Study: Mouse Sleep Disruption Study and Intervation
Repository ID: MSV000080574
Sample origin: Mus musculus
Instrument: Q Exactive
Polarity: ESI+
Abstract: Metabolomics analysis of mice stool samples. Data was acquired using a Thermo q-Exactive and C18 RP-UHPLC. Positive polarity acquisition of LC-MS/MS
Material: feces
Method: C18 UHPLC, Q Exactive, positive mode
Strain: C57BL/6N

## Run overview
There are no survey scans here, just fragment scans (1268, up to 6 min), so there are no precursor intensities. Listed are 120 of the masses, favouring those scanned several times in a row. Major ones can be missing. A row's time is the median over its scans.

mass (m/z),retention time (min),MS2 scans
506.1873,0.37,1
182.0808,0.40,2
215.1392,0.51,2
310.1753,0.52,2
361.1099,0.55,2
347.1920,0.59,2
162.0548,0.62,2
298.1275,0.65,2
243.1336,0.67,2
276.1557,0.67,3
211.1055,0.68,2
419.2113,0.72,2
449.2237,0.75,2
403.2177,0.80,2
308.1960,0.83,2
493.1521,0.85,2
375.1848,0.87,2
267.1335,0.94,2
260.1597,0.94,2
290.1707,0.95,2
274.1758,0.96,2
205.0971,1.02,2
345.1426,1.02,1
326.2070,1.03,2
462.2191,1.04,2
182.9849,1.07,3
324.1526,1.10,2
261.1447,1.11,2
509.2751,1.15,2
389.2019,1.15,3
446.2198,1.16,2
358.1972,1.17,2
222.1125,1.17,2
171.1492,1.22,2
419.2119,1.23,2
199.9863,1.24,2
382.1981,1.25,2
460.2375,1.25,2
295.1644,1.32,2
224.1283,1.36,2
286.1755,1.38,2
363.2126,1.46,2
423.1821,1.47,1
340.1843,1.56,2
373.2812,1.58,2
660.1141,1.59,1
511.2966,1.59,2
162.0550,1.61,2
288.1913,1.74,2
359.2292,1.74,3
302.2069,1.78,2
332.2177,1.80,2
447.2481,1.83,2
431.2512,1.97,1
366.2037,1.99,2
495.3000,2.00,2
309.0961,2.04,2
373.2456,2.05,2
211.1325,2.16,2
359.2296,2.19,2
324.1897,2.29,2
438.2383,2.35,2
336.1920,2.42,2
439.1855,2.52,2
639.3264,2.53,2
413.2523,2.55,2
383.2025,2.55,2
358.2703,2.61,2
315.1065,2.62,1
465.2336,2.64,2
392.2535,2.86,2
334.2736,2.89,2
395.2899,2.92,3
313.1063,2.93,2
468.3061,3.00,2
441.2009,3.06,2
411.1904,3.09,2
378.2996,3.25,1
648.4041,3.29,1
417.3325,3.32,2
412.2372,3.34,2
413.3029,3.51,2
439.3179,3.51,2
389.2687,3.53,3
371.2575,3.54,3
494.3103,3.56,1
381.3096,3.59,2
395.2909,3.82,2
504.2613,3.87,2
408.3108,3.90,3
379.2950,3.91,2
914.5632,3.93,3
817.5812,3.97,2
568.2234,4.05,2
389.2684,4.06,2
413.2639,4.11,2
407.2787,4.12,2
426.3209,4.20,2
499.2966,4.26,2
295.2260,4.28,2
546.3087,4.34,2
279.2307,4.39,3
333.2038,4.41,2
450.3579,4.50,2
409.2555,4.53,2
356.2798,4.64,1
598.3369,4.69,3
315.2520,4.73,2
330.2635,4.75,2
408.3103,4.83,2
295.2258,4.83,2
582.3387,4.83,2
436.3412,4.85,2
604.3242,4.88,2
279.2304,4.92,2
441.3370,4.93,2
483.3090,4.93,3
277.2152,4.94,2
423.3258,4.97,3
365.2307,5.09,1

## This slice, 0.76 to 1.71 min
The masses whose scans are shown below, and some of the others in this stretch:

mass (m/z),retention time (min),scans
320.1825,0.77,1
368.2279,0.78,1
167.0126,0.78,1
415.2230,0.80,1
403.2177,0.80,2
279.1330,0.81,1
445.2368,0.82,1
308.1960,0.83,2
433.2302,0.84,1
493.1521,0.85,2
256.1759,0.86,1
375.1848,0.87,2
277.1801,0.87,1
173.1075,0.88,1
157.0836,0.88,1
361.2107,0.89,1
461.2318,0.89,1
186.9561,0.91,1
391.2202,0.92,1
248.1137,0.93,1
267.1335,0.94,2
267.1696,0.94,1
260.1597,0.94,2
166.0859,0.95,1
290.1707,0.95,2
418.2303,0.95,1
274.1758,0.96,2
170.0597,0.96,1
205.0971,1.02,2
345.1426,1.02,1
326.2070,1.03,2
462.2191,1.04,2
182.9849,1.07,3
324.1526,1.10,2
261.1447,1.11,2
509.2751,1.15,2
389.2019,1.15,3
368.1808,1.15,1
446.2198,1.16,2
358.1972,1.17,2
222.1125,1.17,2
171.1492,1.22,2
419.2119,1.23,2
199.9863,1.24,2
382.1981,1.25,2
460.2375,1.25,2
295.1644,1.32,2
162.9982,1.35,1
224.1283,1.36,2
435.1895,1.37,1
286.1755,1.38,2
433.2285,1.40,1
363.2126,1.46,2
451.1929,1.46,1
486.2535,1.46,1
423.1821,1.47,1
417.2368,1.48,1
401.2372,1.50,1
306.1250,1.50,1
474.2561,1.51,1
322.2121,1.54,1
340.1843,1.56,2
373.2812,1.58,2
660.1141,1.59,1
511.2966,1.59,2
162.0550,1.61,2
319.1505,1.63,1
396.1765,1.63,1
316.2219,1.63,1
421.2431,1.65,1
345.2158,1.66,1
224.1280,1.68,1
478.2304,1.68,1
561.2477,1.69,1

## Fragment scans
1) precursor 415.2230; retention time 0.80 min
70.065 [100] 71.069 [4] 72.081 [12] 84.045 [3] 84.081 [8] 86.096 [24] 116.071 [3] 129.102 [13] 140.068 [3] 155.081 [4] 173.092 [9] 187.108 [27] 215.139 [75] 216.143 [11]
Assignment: Fragments with one fitting formula: 173.092 C7H13N2O3+, 129.102 C6H13N2O+, 86.096 C5H12N+, 84.081 C5H10N+, 72.081 C4H10N+, 70.065 C4H8N+. Often a marker: 86.096 (leucine or isoleucine immonium), 70.065 (proline immonium); isomers are possible. Ranked ion formulas (unconfirmed): C23H31N2O5+, score 0.27.

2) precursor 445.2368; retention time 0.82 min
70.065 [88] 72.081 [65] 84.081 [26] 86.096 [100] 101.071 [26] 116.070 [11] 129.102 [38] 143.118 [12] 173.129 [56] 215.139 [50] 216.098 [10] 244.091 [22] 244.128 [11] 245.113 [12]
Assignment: Fragments with one fitting formula: 143.118 C7H15N2O+, 116.070 C5H10NO2+, 101.071 C4H9N2O+, 86.096 C5H12N+, 84.081 C5H10N+, 72.081 C4H10N+, 70.065 C4H8N+. Often a marker: 86.096 (leucine or isoleucine immonium), 84.081 (lysine or pipecolate immonium), 70.065 (proline immonium); isomers are possible. Ranked ion formulas (unconfirmed): C21H37N2O6S+, score 0.15.

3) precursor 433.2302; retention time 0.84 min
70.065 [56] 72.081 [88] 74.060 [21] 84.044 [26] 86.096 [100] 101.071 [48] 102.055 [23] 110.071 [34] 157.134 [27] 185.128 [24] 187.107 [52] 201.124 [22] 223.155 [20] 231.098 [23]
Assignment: Best ion formula, uncertain: C18H33N4O8+. This scan alone may not settle the call.
Peak formulas, by exact mass:
- m/z 70.065 C4H8N+
- m/z 72.081 C4H10N+
- m/z 74.060 C3H8NO+
- m/z 84.044 C4H6NO+
- m/z 86.096 C5H12N+
- m/z 101.071 C4H9N2O+
- m/z 102.055 C4H8NO2+
- m/z 110.071 C5H8N3+
- m/z 157.134 C8H17N2O+
- m/z 185.128 C9H17N2O2+
- m/z 187.107 C8H15N2O3+
- m/z 201.124 C9H17N2O3+
- m/z 223.155 C11H19N4O+
- m/z 231.098 C9H15N2O5+

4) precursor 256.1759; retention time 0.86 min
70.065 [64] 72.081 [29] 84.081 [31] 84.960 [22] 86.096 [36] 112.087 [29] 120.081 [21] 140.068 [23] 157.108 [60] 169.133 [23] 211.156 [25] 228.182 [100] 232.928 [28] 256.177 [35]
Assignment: Best ion formula, uncertain: C11H22N5O2+. This scan alone may not settle the call.
Peak formulas, by exact mass:
- m/z 70.065 C4H8N+
- m/z 72.081 C4H10N+
- m/z 84.081 C5H10N+
- m/z 86.096 C5H12N+
- m/z 112.087 C5H10N3+
- m/z 120.081 C8H10N+
- m/z 140.068 C5H8N4O+•
- m/z 157.108 C6H13N4O+ (loss of C5H9NO)
- m/z 169.133 C9H17N2O+ (loss of C2H5N3O)
- m/z 211.156 C10H19N4O+ (loss of CH3NO)
- m/z 228.182 C10H22N5O+ (loss of CO)
- m/z 256.177 C11H22N5O2+ precursor

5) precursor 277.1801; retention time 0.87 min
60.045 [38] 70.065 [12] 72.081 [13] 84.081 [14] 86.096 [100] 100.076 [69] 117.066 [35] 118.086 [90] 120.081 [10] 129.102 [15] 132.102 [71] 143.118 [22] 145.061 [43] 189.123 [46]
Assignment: Fragments with one fitting formula: 86.096 C5H12N+, 84.081 C5H10N+, 72.081 C4H10N+, 70.065 C4H8N+, 60.045 C2H6NO+. Often a marker: 86.096 (leucine or isoleucine immonium); isomers are possible.

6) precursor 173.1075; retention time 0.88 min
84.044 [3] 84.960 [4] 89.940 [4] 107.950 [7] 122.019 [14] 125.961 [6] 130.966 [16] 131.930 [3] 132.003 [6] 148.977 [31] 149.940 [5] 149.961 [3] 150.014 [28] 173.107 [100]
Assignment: No confident match or formula.

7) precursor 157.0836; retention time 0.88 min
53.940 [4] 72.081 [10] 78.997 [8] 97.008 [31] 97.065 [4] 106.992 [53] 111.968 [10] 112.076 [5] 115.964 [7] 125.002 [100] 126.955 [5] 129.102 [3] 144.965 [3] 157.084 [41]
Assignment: Best ion formula, uncertain: C6H14NaO3+. This scan alone may not settle the call. Much of the strong signal is not assigned to this ion.

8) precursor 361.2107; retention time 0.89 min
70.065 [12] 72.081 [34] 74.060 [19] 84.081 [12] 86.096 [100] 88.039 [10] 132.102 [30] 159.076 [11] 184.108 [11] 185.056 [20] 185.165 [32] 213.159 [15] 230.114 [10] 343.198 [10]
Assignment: Ranked ion formulas (unconfirmed): C20H29N2O4+, score 0.68. The first would be C20H28N2O4 as [M+H]+. If C20H29N2O4+: peaks explained: 213.159 C11H21N2O2+, 185.165 C10H21N2O+, 185.056 C7H9N2O4+, 159.076 C6H11N2O3+, 132.102 C6H14NO2+, 88.039 C3H6NO2+, 86.096 C5H12N+, 84.081 C5H10N+, 74.060 C3H8NO+, 72.081 C4H10N+, 70.065 C4H8N+.

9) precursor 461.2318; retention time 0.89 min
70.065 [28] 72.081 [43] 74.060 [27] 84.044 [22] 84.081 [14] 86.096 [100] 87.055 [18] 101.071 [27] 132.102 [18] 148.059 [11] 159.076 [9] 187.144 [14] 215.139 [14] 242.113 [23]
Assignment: Fragments with one fitting formula: 159.076 C6H11N2O3+, 101.071 C4H9N2O+, 87.055 C3H7N2O+, 86.096 C5H12N+, 84.081 C5H10N+, 84.044 C4H6NO+, 74.060 C3H8NO+, 72.081 C4H10N+, 70.065 C4H8N+. Often a marker: 86.096 (leucine or isoleucine immonium), 84.044 (glutamate or glutamine fragment), 70.065 (proline immonium); isomers are possible.

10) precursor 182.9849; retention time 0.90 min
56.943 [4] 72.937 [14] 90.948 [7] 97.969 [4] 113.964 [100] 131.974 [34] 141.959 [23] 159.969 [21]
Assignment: Likely inorganic or metal-containing ion.

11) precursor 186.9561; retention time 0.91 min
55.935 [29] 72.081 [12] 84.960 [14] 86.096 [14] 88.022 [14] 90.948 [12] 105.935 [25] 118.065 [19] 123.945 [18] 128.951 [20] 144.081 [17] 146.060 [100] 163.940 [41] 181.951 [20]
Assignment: Reads as iron adduct ion (FeC4H5NO4+).

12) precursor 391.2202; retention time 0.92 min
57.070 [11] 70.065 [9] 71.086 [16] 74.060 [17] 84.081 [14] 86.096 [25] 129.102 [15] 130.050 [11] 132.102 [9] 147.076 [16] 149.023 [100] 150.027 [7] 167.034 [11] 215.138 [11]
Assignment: Fragments with one fitting formula: 147.076 C5H11N2O3+, 132.102 C6H14NO2+, 130.050 C5H8NO3+, 86.096 C5H12N+, 84.081 C5H10N+, 74.060 C3H8NO+, 71.086 C5H11+, 70.065 C4H8N+, 57.070 C4H9+. Often a marker: 86.096 (leucine or isoleucine immonium); isomers are possible. Ranked ion formulas (unconfirmed): C21H31N2O5+, score 0.24. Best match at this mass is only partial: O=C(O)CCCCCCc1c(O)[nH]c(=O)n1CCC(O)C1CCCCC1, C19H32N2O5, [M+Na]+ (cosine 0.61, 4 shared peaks).

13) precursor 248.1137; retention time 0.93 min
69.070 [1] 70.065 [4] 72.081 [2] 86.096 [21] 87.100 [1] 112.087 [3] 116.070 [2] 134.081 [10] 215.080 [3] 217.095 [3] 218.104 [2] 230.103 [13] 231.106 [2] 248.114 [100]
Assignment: Best ion formula, uncertain: C11H14N5O2+. This scan alone may not settle the call.

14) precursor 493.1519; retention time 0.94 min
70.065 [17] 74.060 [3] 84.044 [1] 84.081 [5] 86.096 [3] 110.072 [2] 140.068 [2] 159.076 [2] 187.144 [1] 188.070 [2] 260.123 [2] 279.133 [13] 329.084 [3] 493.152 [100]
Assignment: Fragments with one fitting formula: 159.076 C6H11N2O3+, 86.096 C5H12N+, 84.081 C5H10N+, 84.044 C4H6NO+, 74.060 C3H8NO+, 70.065 C4H8N+. Often a marker: 86.096 (leucine or isoleucine immonium), 84.081 (lysine or pipecolate immonium), 70.065 (proline immonium); isomers are possible.

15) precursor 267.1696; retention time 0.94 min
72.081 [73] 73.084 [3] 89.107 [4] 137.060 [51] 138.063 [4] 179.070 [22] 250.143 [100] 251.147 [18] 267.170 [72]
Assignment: [M+H]+ of C14H22N2O3, probably COc1cc(CCC(=O)NCCCCN)ccc1O. Class: Phenols.
Candidates for C14H22N2O3 [M+H]+, with the chance of each:
- COc1cc(CCC(=O)NCCCCN)ccc1O: 76%
- something else: 24%
Peak formulas, by exact mass:
- m/z 72.081 C4H10N+ (piece *CCCCN)
- m/z 137.060 C8H9O2+ (piece *Cc1ccc(O)c(OC)c1)
- m/z 179.070 C10H11O3+ (piece *C(=O)CCc1ccc(O)c(OC)c1)
- m/z 250.143 C14H20NO3+ (loss of NH3)
- m/z 267.170 C14H23N2O3+ precursor

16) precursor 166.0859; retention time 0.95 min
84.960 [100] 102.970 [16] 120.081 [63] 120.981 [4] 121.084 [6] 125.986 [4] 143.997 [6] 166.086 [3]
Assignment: The ion is C9H12NO2+. This scan alone may not settle the call. Much of the strong signal is not assigned to this ion.

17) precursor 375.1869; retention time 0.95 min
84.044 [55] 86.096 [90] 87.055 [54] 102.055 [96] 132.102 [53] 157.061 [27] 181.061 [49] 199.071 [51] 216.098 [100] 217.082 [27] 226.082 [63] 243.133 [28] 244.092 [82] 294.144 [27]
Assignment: Tentatively Asn-Glu-Ile, CCC(C)C(NC(=O)C(CCC(=O)O)NC(=O)C(N)CC(N)=O)C(=O)O or a related isomer (C15H26N4O7, [M+H]+). Class: Polypeptides.
Candidates for C15H26N4O7 [M+H]+, with the chance of each:
- Asn-Glu-Ile, CCC(C)C(NC(=O)C(CCC(=O)O)NC(=O)C(N)CC(N)=O)C(=O)O: 34%
- Asn-Glu-Leu, CC(C)CC(NC(=O)C(CCC(=O)O)NC(=O)C(N)CC(N)=O)C(=O)O: 3%
- something else: 63%
Peak formulas, by exact mass:
- m/z 84.044 C4H6NO+
- m/z 86.096 C5H12N+
- m/z 87.055 C3H7N2O+
- m/z 102.055 C4H8NO2+
- m/z 132.102 C6H14NO2+
- m/z 157.061 C6H9N2O3+
- m/z 181.061 C8H9N2O3+
- m/z 199.071 C8H11N2O4+
- m/z 216.098 C8H14N3O4+
- m/z 217.082 C8H13N2O5+
- m/z 226.082 C9H12N3O4+
- m/z 243.133 C11H19N2O4+
- m/z 244.092 C9H14N3O5+
- m/z 294.144 C14H20N3O4+

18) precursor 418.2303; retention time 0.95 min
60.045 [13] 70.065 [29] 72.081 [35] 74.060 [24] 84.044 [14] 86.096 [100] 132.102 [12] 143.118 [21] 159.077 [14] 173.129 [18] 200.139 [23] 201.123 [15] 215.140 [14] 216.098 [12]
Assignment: Likely formula C17H31N5O7 ([M+H]+, ion C17H32N5O7+).
Peak formulas, by exact mass:
- m/z 60.045 C2H6NO+
- m/z 70.065 C4H8N+
- m/z 72.081 C4H10N+
- m/z 74.060 C3H8NO+
- m/z 84.044 C4H6NO+
- m/z 86.096 C5H12N+
- m/z 132.102 C6H14NO2+
- m/z 143.118 C7H15N2O+
- m/z 159.077 C6H11N2O3+
- m/z 173.129 C8H17N2O2+
- m/z 200.139 C9H18N3O2+
- m/z 201.123 C9H17N2O3+
- m/z 215.140 C10H19N2O3+
- m/z 216.098 C8H14N3O4+

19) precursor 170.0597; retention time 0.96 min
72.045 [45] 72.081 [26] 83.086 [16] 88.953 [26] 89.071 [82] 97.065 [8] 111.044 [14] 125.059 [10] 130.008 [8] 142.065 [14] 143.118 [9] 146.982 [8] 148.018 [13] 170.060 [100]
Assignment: Best ion formula, uncertain: C11H8NO+. May be an in-source fragment. Much of the strong signal is not assigned to this ion.

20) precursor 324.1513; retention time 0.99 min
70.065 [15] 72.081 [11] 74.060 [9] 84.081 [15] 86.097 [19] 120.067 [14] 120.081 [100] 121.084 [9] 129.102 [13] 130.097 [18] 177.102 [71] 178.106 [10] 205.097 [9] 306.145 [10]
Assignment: Fragments with one fitting formula: 120.081 C8H10N+, 86.097 C5H12N+, 84.081 C5H10N+, 74.060 C3H8NO+, 72.081 C4H10N+, 70.065 C4H8N+. Often a marker: 120.081 (phenylalanine immonium), 86.097 (leucine or isoleucine immonium), 84.081 (lysine or pipecolate immonium); isomers are possible.

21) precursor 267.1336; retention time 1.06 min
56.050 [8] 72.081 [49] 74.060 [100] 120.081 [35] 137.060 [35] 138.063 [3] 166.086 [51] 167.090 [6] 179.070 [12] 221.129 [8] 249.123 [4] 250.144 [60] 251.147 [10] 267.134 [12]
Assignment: Likely H-Thr-Phe-OH, CC(O)C(N)C(=O)NC(Cc1ccccc1)C(=O)O or a close isomer (C13H18N2O4, [M+H]+). Class: Carboxylic acids and derivatives.
Peak formulas, by exact mass:
- m/z 56.050 C3H6N+
- m/z 72.081 C4H10N+
- m/z 74.060 C3H8NO+
- m/z 120.081 C8H10N+
- m/z 137.060 C8H9O2+
- m/z 166.086 C9H12NO2+
- m/z 179.070 C10H11O3+ (loss of C3H8N2O)
- m/z 221.129 C12H17N2O2+ (loss of CH2O2)
- m/z 249.123 C13H17N2O3+ (loss of H2O)
- m/z 267.134 C13H19N2O4+ precursor

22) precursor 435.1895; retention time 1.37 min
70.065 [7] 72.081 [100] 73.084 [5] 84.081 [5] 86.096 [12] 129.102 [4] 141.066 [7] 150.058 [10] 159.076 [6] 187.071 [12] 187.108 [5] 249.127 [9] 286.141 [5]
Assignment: Fragments with one fitting formula: 159.076 C6H11N2O3+, 141.066 C6H9N2O2+, 86.096 C5H12N+, 72.081 C4H10N+, 70.065 C4H8N+.

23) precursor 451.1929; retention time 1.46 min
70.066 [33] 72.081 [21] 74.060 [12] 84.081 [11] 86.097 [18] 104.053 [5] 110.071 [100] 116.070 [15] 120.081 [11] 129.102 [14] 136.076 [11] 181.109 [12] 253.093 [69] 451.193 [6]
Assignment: Fragments with one fitting formula: 136.076 C8H10NO+, 120.081 C8H10N+, 116.070 C5H10NO2+, 86.097 C5H12N+, 84.081 C5H10N+, 74.060 C3H8NO+, 72.081 C4H10N+, 70.066 C4H8N+. Often a marker: 86.097 (leucine or isoleucine immonium), 70.066 (proline immonium); isomers are possible.

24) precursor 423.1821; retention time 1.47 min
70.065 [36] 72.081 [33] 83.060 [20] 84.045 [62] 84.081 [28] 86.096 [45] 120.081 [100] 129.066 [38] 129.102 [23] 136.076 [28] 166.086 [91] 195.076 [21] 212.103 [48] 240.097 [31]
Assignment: Fragments with one fitting formula: 136.076 C8H10NO+, 129.102 C6H13N2O+, 129.066 C5H9N2O2+, 120.081 C8H10N+, 86.096 C5H12N+, 84.081 C5H10N+, 84.045 C4H6NO+, 83.060 C4H7N2+, 72.081 C4H10N+, 70.065 C4H8N+. Often a marker: 136.076 (tyrosine immonium), 120.081 (phenylalanine immonium), 86.096 (leucine or isoleucine immonium); isomers are possible.

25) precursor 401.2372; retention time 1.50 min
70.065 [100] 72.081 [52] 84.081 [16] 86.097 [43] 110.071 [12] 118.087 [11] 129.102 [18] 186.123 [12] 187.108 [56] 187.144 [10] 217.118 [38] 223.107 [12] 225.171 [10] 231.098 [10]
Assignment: Likely formula C18H32N4O6 ([M+H]+, ion C18H33N4O6+).
Peak formulas, by exact mass:
- m/z 70.065 C4H8N+
- m/z 72.081 C4H10N+
- m/z 84.081 C5H10N+
- m/z 86.097 C5H12N+
- m/z 110.071 C5H8N3+
- m/z 118.087 C5H12NO2+
- m/z 129.102 C6H13N2O+
- m/z 186.123 C8H16N3O2+
- m/z 187.108 C8H15N2O3+
- m/z 187.144 C9H19N2O2+
- m/z 217.118 C9H17N2O4+
- m/z 223.107 C11H15N2O3+
- m/z 225.171 C11H21N4O+
- m/z 231.098 C9H15N2O5+

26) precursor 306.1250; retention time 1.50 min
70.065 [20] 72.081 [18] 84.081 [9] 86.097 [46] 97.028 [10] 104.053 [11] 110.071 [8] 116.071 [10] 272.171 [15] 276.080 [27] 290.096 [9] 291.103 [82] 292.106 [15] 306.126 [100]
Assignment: Fragments with one fitting formula: 116.071 C5H10NO2+, 86.097 C5H12N+, 84.081 C5H10N+, 72.081 C4H10N+, 70.065 C4H8N+. Often a marker: 86.097 (leucine or isoleucine immonium), 70.065 (proline immonium); isomers are possible. Ranked ion formulas (unconfirmed): C17H21ClNO2+, score 0.33.

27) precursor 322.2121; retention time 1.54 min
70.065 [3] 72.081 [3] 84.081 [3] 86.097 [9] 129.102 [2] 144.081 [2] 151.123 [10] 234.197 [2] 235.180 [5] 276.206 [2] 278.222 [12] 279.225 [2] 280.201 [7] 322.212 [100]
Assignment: Likely formula C17H27N3O3 ([M+H]+, ion C17H28N3O3+). Class: Carboxylic acids and derivatives.
Peak formulas, by exact mass:
- m/z 70.065 C4H8N+
- m/z 72.081 C4H10N+
- m/z 84.081 C5H10N+
- m/z 86.097 C5H12N+
- m/z 129.102 C6H13N2O+
- m/z 144.081 C10H10N+
- m/z 151.123 C9H15N2+
- m/z 234.197 C14H24N3+ (loss of C3H4O3)
- m/z 235.180 C14H23N2O+ (loss of C3H5NO2)
- m/z 276.206 C16H26N3O+ (loss of CH2O2)
- m/z 278.222 C16H28N3O+ (loss of CO2)
- m/z 280.201 C15H26N3O2+ (loss of C2H2O)
- m/z 322.212 C17H28N3O3+ precursor

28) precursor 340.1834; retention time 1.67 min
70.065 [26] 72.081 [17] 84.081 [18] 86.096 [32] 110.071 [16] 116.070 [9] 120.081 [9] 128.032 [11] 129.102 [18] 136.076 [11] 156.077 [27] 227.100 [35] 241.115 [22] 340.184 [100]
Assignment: Likely formula C14H27N3O5 ([M+Na]+, ion C14H27N3NaO5+).
Peak formulas, by exact mass:
- m/z 70.065 C4H8N+
- m/z 72.081 C4H10N+
- m/z 84.081 C5H10N+
- m/z 86.096 C5H12N+
- m/z 110.071 C5H8N3+
- m/z 116.070 C5H10NO2+
- m/z 120.081 C8H10N+
- m/z 128.032 C3H7NNaO3+
- m/z 129.102 C6H13N2O+
- m/z 136.076 C8H10NO+
- m/z 156.077 C6H10N3O2+
- m/z 227.100 C8H16N2NaO4+
- m/z 241.115 C9H18N2NaO4+ (loss of C5H9NO)
- m/z 340.184 C14H27N3NaO5+ precursor

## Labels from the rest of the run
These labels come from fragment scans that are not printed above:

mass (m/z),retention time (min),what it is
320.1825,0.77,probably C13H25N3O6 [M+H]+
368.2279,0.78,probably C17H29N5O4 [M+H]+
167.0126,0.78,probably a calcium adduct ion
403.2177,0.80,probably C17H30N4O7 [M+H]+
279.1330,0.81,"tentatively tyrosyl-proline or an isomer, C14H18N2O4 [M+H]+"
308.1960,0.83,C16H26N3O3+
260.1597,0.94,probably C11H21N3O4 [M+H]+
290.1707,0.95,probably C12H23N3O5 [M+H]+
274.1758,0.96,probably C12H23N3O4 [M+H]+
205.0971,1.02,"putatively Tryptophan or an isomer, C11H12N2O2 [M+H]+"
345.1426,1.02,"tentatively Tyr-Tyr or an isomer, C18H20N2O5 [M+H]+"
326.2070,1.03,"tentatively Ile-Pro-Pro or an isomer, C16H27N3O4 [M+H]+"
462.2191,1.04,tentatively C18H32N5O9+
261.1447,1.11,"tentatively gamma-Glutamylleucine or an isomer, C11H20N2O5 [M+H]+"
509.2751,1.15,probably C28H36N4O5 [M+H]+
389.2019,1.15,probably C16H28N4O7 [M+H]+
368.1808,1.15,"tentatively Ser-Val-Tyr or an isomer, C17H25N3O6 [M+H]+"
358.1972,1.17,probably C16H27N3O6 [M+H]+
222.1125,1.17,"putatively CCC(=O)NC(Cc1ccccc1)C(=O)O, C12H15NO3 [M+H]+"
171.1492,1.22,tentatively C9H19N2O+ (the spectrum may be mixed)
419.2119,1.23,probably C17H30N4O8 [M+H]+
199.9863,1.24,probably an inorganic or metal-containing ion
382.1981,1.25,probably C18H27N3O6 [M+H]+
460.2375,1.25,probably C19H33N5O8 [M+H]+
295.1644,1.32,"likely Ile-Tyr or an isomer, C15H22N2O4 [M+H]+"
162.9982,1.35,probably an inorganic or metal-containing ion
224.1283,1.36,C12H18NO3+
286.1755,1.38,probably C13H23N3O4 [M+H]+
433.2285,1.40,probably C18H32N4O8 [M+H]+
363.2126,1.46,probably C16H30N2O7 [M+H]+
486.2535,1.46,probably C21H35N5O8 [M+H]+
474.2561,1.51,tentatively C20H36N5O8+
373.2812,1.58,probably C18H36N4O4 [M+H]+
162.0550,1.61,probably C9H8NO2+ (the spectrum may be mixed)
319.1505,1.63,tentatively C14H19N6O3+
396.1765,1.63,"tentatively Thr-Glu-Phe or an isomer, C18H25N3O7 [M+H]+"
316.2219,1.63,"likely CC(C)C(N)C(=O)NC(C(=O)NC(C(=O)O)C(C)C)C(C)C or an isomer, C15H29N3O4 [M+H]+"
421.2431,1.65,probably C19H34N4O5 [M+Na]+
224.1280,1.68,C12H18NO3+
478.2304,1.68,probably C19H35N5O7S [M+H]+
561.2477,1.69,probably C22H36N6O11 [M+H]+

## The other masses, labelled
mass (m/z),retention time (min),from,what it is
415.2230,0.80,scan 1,unassigned
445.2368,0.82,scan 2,unassigned
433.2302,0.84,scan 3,tentatively C18H33N4O8+
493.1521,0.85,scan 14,unassigned
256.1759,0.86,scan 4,tentatively C11H22N5O2+
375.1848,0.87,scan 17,"tentatively Asn-Glu-Ile or an isomer, C15H26N4O7 [M+H]+"
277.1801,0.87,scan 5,unassigned
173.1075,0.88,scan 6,unassigned
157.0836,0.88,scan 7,tentatively C6H14NaO3+ (the spectrum may be mixed)
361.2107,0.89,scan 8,unassigned
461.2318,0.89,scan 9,unassigned
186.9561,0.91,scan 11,probably an iron adduct ion
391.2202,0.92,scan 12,unassigned
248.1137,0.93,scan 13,tentatively C11H14N5O2+
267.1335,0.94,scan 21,"likely H-Thr-Phe-OH or an isomer, C13H18N2O4 [M+H]+"
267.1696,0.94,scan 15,"likely COc1cc(CCC(=O)NCCCCN)ccc1O, C14H22N2O3 [M+H]+"
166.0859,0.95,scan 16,probably C9H12NO2+ (the spectrum may be mixed)
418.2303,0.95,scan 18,probably C17H31N5O7 [M+H]+
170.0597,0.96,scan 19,tentatively C11H8NO+ (the spectrum may be mixed)
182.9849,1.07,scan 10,probably an inorganic or metal-containing ion
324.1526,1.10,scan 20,unassigned
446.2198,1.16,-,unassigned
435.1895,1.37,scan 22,unassigned
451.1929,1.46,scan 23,unassigned
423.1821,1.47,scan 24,unassigned
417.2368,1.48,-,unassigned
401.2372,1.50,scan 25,probably C18H32N4O6 [M+H]+
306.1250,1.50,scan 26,unassigned
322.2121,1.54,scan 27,probably C17H27N3O3 [M+H]+
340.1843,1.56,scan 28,probably C14H27N3O5 [M+Na]+
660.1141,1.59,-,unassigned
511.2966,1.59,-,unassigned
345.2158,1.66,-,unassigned